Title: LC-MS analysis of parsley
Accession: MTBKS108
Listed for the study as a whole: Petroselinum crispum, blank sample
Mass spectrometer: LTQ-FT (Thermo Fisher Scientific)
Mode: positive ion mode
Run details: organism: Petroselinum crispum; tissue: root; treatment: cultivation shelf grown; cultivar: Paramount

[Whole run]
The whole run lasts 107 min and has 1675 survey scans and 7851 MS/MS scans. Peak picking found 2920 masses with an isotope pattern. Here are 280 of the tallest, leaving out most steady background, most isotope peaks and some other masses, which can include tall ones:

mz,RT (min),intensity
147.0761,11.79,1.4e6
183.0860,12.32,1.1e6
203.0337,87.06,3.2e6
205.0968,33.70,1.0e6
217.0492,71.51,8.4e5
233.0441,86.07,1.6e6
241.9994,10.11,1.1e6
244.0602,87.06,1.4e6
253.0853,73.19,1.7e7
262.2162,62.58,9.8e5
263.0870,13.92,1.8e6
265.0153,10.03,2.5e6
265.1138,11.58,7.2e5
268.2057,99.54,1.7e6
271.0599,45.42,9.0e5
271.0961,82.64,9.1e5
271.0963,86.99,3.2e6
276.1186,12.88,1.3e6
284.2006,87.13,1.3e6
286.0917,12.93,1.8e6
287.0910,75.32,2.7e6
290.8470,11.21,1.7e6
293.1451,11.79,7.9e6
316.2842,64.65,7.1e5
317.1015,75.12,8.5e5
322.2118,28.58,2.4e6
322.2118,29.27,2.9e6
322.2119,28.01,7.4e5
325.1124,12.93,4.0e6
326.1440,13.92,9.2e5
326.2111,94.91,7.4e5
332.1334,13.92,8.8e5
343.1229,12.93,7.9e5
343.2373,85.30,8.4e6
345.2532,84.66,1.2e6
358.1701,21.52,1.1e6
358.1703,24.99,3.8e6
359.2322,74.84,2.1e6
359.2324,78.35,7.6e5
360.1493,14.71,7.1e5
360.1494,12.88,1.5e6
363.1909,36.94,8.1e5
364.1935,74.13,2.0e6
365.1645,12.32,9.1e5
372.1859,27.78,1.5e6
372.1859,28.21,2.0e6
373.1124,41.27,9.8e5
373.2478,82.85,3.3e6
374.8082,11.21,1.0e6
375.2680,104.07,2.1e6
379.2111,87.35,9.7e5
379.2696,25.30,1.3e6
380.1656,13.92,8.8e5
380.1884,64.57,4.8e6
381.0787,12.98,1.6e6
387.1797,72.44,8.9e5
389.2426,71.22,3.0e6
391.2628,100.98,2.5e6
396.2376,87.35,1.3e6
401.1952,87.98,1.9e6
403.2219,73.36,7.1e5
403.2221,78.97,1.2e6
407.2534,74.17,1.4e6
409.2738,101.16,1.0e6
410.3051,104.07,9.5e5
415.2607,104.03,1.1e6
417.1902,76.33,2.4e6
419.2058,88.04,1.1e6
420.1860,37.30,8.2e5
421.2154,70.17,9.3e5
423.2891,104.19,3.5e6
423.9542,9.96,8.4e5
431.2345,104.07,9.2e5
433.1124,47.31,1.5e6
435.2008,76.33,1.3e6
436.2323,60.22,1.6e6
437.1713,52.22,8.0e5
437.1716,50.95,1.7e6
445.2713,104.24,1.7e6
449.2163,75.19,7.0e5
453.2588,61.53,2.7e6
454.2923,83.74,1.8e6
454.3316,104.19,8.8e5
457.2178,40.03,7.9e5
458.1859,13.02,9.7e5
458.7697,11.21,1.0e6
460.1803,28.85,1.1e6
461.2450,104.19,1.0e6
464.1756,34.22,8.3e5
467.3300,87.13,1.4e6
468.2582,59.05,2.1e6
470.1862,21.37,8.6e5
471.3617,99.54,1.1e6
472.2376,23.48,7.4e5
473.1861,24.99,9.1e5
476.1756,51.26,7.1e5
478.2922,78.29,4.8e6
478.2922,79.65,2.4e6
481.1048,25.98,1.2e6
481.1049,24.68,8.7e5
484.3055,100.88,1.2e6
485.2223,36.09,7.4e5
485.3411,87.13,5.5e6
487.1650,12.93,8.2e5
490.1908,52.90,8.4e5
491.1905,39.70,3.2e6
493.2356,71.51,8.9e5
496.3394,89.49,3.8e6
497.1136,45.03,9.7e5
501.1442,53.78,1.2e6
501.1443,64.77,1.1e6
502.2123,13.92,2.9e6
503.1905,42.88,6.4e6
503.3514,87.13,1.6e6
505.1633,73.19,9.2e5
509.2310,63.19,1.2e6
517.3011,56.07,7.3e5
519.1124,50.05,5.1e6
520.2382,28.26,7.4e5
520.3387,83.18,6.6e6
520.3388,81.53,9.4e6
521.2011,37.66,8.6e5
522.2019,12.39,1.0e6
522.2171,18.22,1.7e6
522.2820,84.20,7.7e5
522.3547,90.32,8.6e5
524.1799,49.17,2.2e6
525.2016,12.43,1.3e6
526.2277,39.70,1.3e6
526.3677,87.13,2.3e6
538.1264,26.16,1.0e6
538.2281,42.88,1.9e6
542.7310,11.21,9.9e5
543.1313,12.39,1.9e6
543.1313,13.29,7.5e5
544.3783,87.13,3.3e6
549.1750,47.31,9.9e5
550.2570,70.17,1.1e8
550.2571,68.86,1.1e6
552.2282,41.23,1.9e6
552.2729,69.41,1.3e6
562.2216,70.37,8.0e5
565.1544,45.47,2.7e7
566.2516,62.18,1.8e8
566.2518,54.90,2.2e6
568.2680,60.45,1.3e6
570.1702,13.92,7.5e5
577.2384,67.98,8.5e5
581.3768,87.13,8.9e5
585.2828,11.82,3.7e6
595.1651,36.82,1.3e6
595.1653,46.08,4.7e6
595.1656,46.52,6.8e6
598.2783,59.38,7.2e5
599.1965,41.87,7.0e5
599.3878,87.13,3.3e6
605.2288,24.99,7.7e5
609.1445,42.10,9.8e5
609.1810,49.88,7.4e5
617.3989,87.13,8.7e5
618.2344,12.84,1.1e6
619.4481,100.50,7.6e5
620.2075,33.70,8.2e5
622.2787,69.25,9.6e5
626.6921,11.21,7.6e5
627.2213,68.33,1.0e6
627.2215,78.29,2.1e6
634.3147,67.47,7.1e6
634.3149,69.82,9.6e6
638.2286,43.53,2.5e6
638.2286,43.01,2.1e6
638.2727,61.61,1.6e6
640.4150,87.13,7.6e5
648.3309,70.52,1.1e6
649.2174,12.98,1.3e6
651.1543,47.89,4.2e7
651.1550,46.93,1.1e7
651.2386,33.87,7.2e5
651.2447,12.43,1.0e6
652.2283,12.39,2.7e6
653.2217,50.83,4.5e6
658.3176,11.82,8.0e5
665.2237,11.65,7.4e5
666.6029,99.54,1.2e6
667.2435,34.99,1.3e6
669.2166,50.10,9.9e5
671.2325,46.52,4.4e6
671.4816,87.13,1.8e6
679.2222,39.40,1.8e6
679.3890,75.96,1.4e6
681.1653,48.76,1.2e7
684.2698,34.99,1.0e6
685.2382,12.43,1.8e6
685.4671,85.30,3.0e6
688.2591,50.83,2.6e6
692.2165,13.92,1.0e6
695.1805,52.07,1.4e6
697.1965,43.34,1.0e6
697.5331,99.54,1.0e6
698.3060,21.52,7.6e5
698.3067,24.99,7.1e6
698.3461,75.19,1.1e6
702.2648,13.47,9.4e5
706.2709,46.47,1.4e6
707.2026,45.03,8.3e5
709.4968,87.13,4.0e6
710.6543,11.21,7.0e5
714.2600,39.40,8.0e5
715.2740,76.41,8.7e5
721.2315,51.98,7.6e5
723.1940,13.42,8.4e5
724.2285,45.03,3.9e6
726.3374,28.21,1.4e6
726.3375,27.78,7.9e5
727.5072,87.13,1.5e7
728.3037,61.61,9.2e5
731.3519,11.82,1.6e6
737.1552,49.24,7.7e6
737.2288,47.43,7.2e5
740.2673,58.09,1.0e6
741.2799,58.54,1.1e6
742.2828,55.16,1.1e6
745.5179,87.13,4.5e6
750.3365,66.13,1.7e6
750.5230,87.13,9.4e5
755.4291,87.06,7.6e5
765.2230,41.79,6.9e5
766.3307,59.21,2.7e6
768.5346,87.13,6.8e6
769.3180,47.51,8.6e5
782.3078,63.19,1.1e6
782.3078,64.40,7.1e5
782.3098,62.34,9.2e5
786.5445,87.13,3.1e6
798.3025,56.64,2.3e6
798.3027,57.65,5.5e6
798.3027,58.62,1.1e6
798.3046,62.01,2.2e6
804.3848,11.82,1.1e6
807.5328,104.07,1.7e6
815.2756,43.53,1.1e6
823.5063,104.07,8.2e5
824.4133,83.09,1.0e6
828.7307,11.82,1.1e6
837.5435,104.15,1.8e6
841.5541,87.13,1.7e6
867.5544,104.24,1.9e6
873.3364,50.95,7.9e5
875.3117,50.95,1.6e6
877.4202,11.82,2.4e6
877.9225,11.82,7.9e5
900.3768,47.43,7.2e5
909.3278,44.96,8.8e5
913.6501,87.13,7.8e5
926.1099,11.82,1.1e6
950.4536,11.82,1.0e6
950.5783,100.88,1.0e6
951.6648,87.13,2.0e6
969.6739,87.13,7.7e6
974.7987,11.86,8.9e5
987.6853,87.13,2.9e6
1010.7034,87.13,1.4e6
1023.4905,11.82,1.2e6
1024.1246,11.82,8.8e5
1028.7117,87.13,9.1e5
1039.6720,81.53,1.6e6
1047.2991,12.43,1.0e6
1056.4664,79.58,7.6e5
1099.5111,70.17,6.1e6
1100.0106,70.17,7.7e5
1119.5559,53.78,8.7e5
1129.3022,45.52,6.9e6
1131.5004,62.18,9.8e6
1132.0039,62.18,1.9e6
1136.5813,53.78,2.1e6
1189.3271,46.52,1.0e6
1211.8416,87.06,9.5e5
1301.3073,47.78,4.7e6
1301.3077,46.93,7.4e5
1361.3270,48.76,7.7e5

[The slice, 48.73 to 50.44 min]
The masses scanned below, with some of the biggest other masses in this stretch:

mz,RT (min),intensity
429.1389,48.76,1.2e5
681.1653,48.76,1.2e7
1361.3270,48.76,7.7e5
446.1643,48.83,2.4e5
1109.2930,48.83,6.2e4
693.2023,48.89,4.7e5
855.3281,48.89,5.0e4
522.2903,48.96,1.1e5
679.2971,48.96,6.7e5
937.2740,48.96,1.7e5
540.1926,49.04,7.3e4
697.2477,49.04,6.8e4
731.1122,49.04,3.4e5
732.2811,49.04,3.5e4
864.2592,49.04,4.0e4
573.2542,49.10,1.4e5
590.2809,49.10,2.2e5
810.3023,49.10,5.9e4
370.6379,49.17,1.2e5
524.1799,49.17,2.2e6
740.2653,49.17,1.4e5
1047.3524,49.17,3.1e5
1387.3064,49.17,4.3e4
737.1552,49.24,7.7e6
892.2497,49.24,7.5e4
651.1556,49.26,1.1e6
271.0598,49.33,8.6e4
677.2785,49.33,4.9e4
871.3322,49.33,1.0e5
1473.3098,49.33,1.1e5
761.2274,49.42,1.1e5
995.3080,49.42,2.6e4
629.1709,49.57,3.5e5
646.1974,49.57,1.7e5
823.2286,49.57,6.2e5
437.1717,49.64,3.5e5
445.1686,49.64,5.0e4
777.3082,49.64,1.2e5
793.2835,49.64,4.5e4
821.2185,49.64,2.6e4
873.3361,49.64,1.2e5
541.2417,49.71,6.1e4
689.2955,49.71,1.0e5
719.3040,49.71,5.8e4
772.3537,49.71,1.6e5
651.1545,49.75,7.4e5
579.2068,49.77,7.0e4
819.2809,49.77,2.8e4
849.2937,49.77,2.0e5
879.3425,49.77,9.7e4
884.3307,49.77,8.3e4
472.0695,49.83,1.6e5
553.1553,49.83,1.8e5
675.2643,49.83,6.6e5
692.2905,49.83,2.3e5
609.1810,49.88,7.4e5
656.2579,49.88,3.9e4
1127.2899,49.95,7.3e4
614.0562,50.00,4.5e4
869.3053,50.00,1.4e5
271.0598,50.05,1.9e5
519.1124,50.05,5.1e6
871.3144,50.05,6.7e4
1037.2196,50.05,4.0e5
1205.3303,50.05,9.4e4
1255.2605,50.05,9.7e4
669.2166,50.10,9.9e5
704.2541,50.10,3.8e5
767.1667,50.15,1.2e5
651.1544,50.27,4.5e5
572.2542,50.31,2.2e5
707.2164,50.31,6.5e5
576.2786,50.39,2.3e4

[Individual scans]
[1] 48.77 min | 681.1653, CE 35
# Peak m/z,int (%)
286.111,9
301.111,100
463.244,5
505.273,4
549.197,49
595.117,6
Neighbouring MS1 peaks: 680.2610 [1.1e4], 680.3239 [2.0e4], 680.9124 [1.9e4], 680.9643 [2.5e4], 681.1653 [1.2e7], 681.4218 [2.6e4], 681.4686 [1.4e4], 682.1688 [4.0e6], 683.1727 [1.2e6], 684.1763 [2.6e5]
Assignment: Best ion formula, uncertain: C30H33O18+. This scan alone may not settle the call.

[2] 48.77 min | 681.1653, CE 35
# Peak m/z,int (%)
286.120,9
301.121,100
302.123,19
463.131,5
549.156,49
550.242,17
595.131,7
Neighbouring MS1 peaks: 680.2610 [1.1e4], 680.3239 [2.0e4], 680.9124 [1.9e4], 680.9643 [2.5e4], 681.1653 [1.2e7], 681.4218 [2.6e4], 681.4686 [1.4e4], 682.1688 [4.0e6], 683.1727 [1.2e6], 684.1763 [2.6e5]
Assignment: Best ion formula, uncertain: C30H33O18+. This scan alone may not settle the call.

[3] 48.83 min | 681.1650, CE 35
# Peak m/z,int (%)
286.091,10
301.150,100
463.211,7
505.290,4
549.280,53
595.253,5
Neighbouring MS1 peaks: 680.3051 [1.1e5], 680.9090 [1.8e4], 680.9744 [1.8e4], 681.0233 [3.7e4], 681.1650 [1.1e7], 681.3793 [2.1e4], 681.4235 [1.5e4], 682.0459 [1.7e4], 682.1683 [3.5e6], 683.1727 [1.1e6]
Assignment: Best ion formula, uncertain: C30H33O18+. This scan alone may not settle the call.

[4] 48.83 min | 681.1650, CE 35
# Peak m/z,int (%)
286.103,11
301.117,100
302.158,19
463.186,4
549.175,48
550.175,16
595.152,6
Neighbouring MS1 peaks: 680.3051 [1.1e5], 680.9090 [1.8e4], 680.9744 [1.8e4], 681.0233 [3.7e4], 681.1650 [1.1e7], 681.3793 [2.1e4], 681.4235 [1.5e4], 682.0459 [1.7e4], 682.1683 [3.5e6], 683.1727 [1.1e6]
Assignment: Best ion formula, uncertain: C30H33O18+. This scan alone may not settle the call. Much of the strong signal is not assigned to this ion.

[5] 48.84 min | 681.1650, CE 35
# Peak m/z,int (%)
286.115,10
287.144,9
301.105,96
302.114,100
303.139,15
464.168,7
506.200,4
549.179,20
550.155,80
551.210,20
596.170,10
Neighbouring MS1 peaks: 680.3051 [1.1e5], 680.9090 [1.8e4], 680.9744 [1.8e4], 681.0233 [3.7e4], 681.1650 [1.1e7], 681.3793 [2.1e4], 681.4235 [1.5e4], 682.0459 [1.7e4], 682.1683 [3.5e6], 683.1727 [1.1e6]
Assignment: Best ion formula, uncertain: C30H33O18+. This scan alone may not settle the call.

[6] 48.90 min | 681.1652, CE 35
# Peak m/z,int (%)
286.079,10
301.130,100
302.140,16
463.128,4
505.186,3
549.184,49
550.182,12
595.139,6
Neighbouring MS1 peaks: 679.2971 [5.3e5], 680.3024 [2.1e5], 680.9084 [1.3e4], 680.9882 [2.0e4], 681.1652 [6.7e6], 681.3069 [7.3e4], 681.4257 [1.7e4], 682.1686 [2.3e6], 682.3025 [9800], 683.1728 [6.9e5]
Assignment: Best ion formula, uncertain: C30H33O18+. This scan alone may not settle the call.

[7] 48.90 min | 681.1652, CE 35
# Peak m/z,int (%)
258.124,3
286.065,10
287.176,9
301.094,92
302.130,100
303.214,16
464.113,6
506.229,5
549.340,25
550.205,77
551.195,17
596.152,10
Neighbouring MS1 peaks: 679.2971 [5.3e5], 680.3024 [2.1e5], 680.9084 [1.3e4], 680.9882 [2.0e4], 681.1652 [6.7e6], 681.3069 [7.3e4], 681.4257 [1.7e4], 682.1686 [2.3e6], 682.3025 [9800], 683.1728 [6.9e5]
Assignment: Best ion formula, uncertain: C30H33O18+. This scan alone may not settle the call.

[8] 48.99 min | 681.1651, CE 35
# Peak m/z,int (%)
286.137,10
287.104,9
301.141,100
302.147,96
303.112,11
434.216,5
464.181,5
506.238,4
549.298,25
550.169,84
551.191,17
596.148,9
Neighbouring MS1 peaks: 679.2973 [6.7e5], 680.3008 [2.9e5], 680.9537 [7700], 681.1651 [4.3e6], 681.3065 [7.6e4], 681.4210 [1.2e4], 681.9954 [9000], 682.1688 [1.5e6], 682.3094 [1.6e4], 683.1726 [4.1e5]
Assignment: Best ion formula, uncertain: C30H33O18+. This scan alone may not settle the call.

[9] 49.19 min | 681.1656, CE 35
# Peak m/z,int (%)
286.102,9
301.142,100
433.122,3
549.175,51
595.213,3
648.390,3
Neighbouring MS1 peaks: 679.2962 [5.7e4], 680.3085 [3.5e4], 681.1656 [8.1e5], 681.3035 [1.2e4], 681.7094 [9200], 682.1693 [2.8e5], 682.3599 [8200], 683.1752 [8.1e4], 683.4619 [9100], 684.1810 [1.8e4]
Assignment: Likely formula C30H32O18 ([M+H]+, ion C30H33O18+). This scan alone may not settle the call.
Annotated peaks: m/z 301.142 C18H21O4+
Candidates for C30H32O18 [M+H]+, with the chance of each: Chrysoeriol 7-O-(6''-malonyl-apiosyl-glucoside), COc1cc(-c2cc(=O)c3c(O)cc(OC4OC(COC(=O)CC(=O)O)C(O)C(O)C4OC4OCC(O)(CO)C4O)cc3o2)ccc1O (0.10); something else (0.90)

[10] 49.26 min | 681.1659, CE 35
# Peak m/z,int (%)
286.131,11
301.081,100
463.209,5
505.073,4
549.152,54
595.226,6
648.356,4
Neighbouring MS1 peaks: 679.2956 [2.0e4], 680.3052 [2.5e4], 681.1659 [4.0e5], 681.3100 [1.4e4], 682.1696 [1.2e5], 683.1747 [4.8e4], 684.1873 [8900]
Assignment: Best ion formula, uncertain: C30H33O18+. This scan alone may not settle the call. Much of the strong signal is not assigned to this ion.

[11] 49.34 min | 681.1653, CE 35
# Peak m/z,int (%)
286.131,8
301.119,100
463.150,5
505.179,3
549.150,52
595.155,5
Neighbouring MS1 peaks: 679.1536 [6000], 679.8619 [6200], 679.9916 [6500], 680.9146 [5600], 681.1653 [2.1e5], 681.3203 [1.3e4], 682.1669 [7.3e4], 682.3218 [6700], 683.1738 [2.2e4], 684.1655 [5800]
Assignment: Best ion formula, uncertain: C30H33O18+. This scan alone may not settle the call.

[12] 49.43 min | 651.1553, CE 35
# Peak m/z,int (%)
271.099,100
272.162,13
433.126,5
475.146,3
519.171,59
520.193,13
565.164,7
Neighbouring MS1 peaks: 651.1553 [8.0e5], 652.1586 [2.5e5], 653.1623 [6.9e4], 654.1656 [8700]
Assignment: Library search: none. Candidate ion formulas, none certain: C21H37N2O17P2+ 0.13.

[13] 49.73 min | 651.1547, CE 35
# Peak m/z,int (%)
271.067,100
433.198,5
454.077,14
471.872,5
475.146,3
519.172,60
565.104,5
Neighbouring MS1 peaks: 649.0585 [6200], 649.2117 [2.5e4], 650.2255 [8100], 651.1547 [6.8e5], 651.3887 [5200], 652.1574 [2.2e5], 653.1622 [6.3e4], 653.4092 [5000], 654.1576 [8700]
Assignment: Ion formula C29H31O17+; adduct and structure open. This scan alone may not settle the call.
Annotated peaks: m/z 271.067 C8H15O10+

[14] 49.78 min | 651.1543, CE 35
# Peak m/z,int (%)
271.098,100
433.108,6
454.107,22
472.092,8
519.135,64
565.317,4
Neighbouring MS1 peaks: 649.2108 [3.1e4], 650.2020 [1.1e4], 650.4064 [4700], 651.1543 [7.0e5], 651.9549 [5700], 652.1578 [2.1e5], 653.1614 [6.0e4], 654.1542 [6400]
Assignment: Ion formula C29H31O17+; adduct and structure open. This scan alone may not settle the call.
Annotated peaks: m/z 519.135 C21H27O15+; m/z 271.098 C16H15O4+

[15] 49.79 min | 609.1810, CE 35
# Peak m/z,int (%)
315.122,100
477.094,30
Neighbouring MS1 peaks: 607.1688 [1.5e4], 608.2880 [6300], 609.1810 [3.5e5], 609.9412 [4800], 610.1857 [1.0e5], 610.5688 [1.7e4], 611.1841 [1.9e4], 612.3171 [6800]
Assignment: Best ion formula, uncertain: C28H33O15+.
Annotated peaks: m/z 315.122 C18H19O5+

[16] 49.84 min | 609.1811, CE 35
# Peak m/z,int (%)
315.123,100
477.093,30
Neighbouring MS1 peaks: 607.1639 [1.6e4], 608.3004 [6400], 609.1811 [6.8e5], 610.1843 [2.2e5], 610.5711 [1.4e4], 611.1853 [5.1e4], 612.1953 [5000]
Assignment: Best ion formula, uncertain: C28H33O15+. This scan alone may not settle the call.
Annotated peaks: m/z 315.123 C18H19O5+

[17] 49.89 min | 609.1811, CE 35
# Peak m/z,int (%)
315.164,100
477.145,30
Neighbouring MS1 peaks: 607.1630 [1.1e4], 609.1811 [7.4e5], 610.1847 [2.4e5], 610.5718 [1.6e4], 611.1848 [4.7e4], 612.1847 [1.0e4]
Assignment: Best ion formula, uncertain: C28H33O15+.

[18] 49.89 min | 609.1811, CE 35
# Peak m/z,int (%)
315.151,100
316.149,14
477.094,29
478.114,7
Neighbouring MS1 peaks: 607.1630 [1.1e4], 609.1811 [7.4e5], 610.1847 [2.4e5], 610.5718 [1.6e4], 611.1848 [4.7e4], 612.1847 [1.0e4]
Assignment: Best ion formula, uncertain: C28H33O15+. This scan alone may not settle the call. Much of the strong signal is not assigned to this ion.

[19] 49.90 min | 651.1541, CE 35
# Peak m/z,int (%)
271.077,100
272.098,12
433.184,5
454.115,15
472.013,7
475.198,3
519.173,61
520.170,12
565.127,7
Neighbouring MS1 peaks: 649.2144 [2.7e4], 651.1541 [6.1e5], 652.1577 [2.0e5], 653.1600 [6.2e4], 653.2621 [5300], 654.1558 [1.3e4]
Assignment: Ion formula C29H31O17+; adduct and structure open. This scan alone may not settle the call.

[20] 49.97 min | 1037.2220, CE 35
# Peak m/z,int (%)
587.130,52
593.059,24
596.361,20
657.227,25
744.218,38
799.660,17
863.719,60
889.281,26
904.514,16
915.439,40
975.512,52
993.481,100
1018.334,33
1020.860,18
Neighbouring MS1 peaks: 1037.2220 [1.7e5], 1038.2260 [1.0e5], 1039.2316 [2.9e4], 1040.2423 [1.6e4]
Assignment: Best ion formula, uncertain: C48H45O26+. This scan alone may not settle the call. Much of the strong signal is not assigned to this ion.

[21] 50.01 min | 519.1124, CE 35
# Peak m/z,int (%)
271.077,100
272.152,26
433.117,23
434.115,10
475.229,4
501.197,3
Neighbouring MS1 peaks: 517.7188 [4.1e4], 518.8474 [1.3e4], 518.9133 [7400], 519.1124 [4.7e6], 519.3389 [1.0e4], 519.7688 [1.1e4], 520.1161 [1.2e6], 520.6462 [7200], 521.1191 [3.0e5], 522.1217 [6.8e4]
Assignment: Best ion formula, uncertain: C24H23O13+. This scan alone may not settle the call.
Annotated peaks: m/z 271.077 C19H11O2+
Candidates, with the chance of each: Pelargonidin 3-O-(6-O-malonyl-glucoside), O=C(O)CC(=O)OCC1OC(Oc2cc3c(O)cc(O)cc3[o+]c2-c2ccc(O)cc2)C(O)C(O)C1O as [M]+ (0.10); O=C(O)CC(=O)OCC1OC(Oc2cc(O)c3c(=O)cc(-c4ccc(O)cc4)oc3c2)C(O)C(O)C1O as [M+H]+ (0.04); something else (0.86)

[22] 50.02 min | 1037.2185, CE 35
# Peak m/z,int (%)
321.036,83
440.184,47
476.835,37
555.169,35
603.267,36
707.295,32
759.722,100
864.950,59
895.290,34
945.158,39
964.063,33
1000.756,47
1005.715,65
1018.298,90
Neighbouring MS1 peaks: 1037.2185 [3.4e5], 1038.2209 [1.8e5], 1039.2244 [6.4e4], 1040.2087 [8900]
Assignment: Best ion formula, uncertain: C48H45O26+. Much of the strong signal is not assigned to this ion.

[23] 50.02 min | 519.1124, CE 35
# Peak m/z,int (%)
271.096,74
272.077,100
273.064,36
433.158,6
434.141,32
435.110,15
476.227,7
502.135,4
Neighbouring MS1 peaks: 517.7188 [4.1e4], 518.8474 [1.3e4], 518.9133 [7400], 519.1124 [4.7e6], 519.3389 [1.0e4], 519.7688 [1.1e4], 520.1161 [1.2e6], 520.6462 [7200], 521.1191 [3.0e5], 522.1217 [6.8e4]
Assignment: Best ion formula, uncertain: C24H23O13+. This scan alone may not settle the call. Much of the strong signal is not assigned to this ion.

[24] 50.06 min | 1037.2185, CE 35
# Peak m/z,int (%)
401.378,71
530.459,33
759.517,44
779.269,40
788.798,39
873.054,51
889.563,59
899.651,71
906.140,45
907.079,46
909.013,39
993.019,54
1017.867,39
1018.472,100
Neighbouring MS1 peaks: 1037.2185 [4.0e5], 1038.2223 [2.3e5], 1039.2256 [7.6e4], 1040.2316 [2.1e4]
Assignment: Best ion formula, uncertain: C48H45O26+. Much of the strong signal is not assigned to this ion.

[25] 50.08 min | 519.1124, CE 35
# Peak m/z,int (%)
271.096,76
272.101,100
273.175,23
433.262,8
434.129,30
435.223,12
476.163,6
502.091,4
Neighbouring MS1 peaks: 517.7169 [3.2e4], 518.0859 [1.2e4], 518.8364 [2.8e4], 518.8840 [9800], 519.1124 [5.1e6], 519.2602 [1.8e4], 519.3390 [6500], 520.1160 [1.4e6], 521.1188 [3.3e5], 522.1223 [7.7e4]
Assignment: Best ion formula, uncertain: C24H23O13+. This scan alone may not settle the call. Much of the strong signal is not assigned to this ion.

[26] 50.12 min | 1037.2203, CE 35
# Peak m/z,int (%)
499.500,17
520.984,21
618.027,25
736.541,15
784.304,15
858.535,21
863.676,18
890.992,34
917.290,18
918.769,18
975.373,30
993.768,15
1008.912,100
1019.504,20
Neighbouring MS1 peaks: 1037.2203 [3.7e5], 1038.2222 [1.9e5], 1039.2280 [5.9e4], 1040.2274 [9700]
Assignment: Best ion formula, uncertain: C48H45O26+. This ion alone may not settle the call. Much of the strong signal is not assigned to this ion.

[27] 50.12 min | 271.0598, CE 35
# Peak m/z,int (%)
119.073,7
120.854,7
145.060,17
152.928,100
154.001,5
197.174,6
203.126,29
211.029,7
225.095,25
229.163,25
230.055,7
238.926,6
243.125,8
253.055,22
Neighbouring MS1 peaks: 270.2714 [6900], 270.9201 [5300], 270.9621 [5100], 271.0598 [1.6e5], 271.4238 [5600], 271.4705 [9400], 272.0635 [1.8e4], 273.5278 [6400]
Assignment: Best ion formula, uncertain: C15H11O5+. Possibly formed in the source. Much of the strong signal is not assigned to this ion.

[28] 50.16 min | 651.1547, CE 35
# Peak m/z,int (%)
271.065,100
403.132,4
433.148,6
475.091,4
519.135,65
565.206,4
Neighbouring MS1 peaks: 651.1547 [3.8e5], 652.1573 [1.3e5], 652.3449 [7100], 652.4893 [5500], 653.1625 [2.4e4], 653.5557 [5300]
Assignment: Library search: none. Candidate ion formulas, none certain: C29H31O17+ 0.85. The first would be C29H30O17 as [M+H]+. Assuming C29H31O17+: assigned product ions: 519.135 C21H27O15+, 433.148 C22H25O9+, 271.065 C8H15O10+.

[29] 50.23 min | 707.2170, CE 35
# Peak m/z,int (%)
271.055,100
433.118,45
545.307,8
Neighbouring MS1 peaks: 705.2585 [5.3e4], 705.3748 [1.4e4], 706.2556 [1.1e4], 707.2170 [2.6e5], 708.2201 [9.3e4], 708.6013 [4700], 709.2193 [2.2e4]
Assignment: Best ion formula, uncertain: C33H39O17+.
Annotated peaks: m/z 433.118 C14H25O15+
Candidates, with the chance of each: CC1=CC(OC2OC(C)C(O)C(O)C2O)C(O)C(OCC2OC(Oc3ccc(-c4cc(=O)c5c(O)cc(O)cc5o4)cc3)C(O)C(O)C2O)O1 as [M+H]+ (in silico) (0.07); Ligustroflavone, CC1OC(OCC2OC(Oc3cc(O)c4c(=O)cc(-c5ccc(O)cc5)oc4c3)C(OC3OC(C)C(O)C(O)C3O)C(O)C2O)C(O)C(O)C1O as [M+H-H2O]+ (0.03); something else (0.90)

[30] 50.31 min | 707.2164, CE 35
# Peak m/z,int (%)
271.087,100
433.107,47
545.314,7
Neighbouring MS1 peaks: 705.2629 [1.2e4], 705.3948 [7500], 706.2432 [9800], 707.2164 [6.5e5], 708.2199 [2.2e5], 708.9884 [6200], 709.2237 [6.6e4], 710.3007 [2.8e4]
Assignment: Best ion formula, uncertain: C33H39O17+. This scan alone may not settle the call. Much of the strong signal is not assigned to this ion.

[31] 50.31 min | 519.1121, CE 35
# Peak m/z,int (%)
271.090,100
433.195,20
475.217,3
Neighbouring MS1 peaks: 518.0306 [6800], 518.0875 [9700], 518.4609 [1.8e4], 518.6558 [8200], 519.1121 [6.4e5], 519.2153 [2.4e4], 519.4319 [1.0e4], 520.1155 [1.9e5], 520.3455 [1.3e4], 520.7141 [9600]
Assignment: Best ion formula, uncertain: C24H23O13+. This scan alone may not settle the call. Much of the strong signal is not assigned to this ion.

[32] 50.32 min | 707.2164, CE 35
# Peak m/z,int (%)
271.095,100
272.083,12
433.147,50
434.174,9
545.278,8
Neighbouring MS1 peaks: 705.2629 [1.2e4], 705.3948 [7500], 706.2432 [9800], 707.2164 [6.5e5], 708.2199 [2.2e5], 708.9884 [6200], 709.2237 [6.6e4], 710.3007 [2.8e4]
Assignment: Best ion formula, uncertain: C33H39O17+. This scan alone may not settle the call.

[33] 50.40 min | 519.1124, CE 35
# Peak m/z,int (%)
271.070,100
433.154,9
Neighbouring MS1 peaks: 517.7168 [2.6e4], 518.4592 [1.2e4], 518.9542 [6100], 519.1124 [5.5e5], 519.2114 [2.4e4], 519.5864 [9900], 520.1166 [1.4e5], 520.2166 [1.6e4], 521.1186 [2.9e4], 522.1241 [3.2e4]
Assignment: Best ion formula, uncertain: C24H23O13+. This scan alone may not settle the call. Much of the strong signal is not assigned to this ion.

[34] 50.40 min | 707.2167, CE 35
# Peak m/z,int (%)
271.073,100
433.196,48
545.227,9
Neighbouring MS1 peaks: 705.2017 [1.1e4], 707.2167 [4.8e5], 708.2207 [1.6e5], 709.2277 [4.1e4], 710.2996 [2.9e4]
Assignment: Best ion formula, uncertain: C33H39O17+. This scan alone may not settle the call.

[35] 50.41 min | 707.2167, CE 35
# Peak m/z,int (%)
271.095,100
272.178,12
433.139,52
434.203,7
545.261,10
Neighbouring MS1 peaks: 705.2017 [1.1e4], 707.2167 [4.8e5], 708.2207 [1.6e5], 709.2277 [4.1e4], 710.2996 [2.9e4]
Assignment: Best ion formula, uncertain: C33H39O17+. This scan alone may not settle the call.
Annotated peaks: m/z 272.178 C18H24O2+•; m/z 271.095 C16H15O4+

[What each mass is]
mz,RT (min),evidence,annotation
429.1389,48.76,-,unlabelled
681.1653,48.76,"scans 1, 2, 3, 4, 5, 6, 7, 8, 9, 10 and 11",probably C30H32O18 [M+H]+
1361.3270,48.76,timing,probably [2M+H]+ of the molecule that gives 681.1653 (C30H32O18)
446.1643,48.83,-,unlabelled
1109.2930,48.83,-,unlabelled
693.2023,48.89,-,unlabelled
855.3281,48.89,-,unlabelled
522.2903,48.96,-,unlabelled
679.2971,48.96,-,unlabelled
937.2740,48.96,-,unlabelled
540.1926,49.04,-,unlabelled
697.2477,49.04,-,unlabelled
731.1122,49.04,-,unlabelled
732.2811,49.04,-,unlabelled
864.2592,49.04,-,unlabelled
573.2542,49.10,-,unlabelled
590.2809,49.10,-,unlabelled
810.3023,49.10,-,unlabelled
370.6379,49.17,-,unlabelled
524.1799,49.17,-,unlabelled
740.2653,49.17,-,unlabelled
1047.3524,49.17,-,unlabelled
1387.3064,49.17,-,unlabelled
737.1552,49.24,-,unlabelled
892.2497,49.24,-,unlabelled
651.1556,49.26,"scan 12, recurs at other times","unlabelled (perhaps background, or a peak's tail)"
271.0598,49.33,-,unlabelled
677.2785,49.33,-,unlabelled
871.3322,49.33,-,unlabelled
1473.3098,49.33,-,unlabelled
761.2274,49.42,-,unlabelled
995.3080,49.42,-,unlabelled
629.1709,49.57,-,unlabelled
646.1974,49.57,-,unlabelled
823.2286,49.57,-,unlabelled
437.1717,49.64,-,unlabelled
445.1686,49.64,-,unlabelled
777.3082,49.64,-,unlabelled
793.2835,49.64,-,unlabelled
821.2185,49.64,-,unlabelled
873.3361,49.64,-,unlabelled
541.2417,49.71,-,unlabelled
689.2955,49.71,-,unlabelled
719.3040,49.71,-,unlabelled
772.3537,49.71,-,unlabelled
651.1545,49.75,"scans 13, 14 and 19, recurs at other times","probably C29H31O17+ (perhaps background, or a peak's tail)"
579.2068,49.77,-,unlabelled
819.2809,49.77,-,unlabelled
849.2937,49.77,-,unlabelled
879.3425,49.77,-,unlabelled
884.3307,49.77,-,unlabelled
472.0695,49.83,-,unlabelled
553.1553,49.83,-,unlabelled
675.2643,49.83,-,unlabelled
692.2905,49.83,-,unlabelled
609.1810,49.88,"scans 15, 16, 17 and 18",tentatively C28H33O15+
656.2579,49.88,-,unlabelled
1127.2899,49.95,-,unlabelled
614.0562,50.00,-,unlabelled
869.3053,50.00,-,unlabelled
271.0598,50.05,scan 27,tentatively C15H11O5+ (the spectrum may be mixed)
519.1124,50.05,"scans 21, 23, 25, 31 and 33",tentatively C24H23O13+
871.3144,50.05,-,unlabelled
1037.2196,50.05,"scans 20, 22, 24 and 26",tentatively C48H45O26+ (the spectrum may be mixed)
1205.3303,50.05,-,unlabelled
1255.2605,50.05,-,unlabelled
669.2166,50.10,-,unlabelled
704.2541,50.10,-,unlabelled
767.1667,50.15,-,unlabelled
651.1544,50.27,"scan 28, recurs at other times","unlabelled (perhaps background, or a peak's tail)"
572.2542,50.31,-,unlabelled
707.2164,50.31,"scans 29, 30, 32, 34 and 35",tentatively C33H39O17+
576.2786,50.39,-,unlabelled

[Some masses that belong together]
- At 48.76 min, 2 masses probably come from one molecule, C30H32O18: 681.1653 [M+H]+ and 1361.3270 [2M+H]+.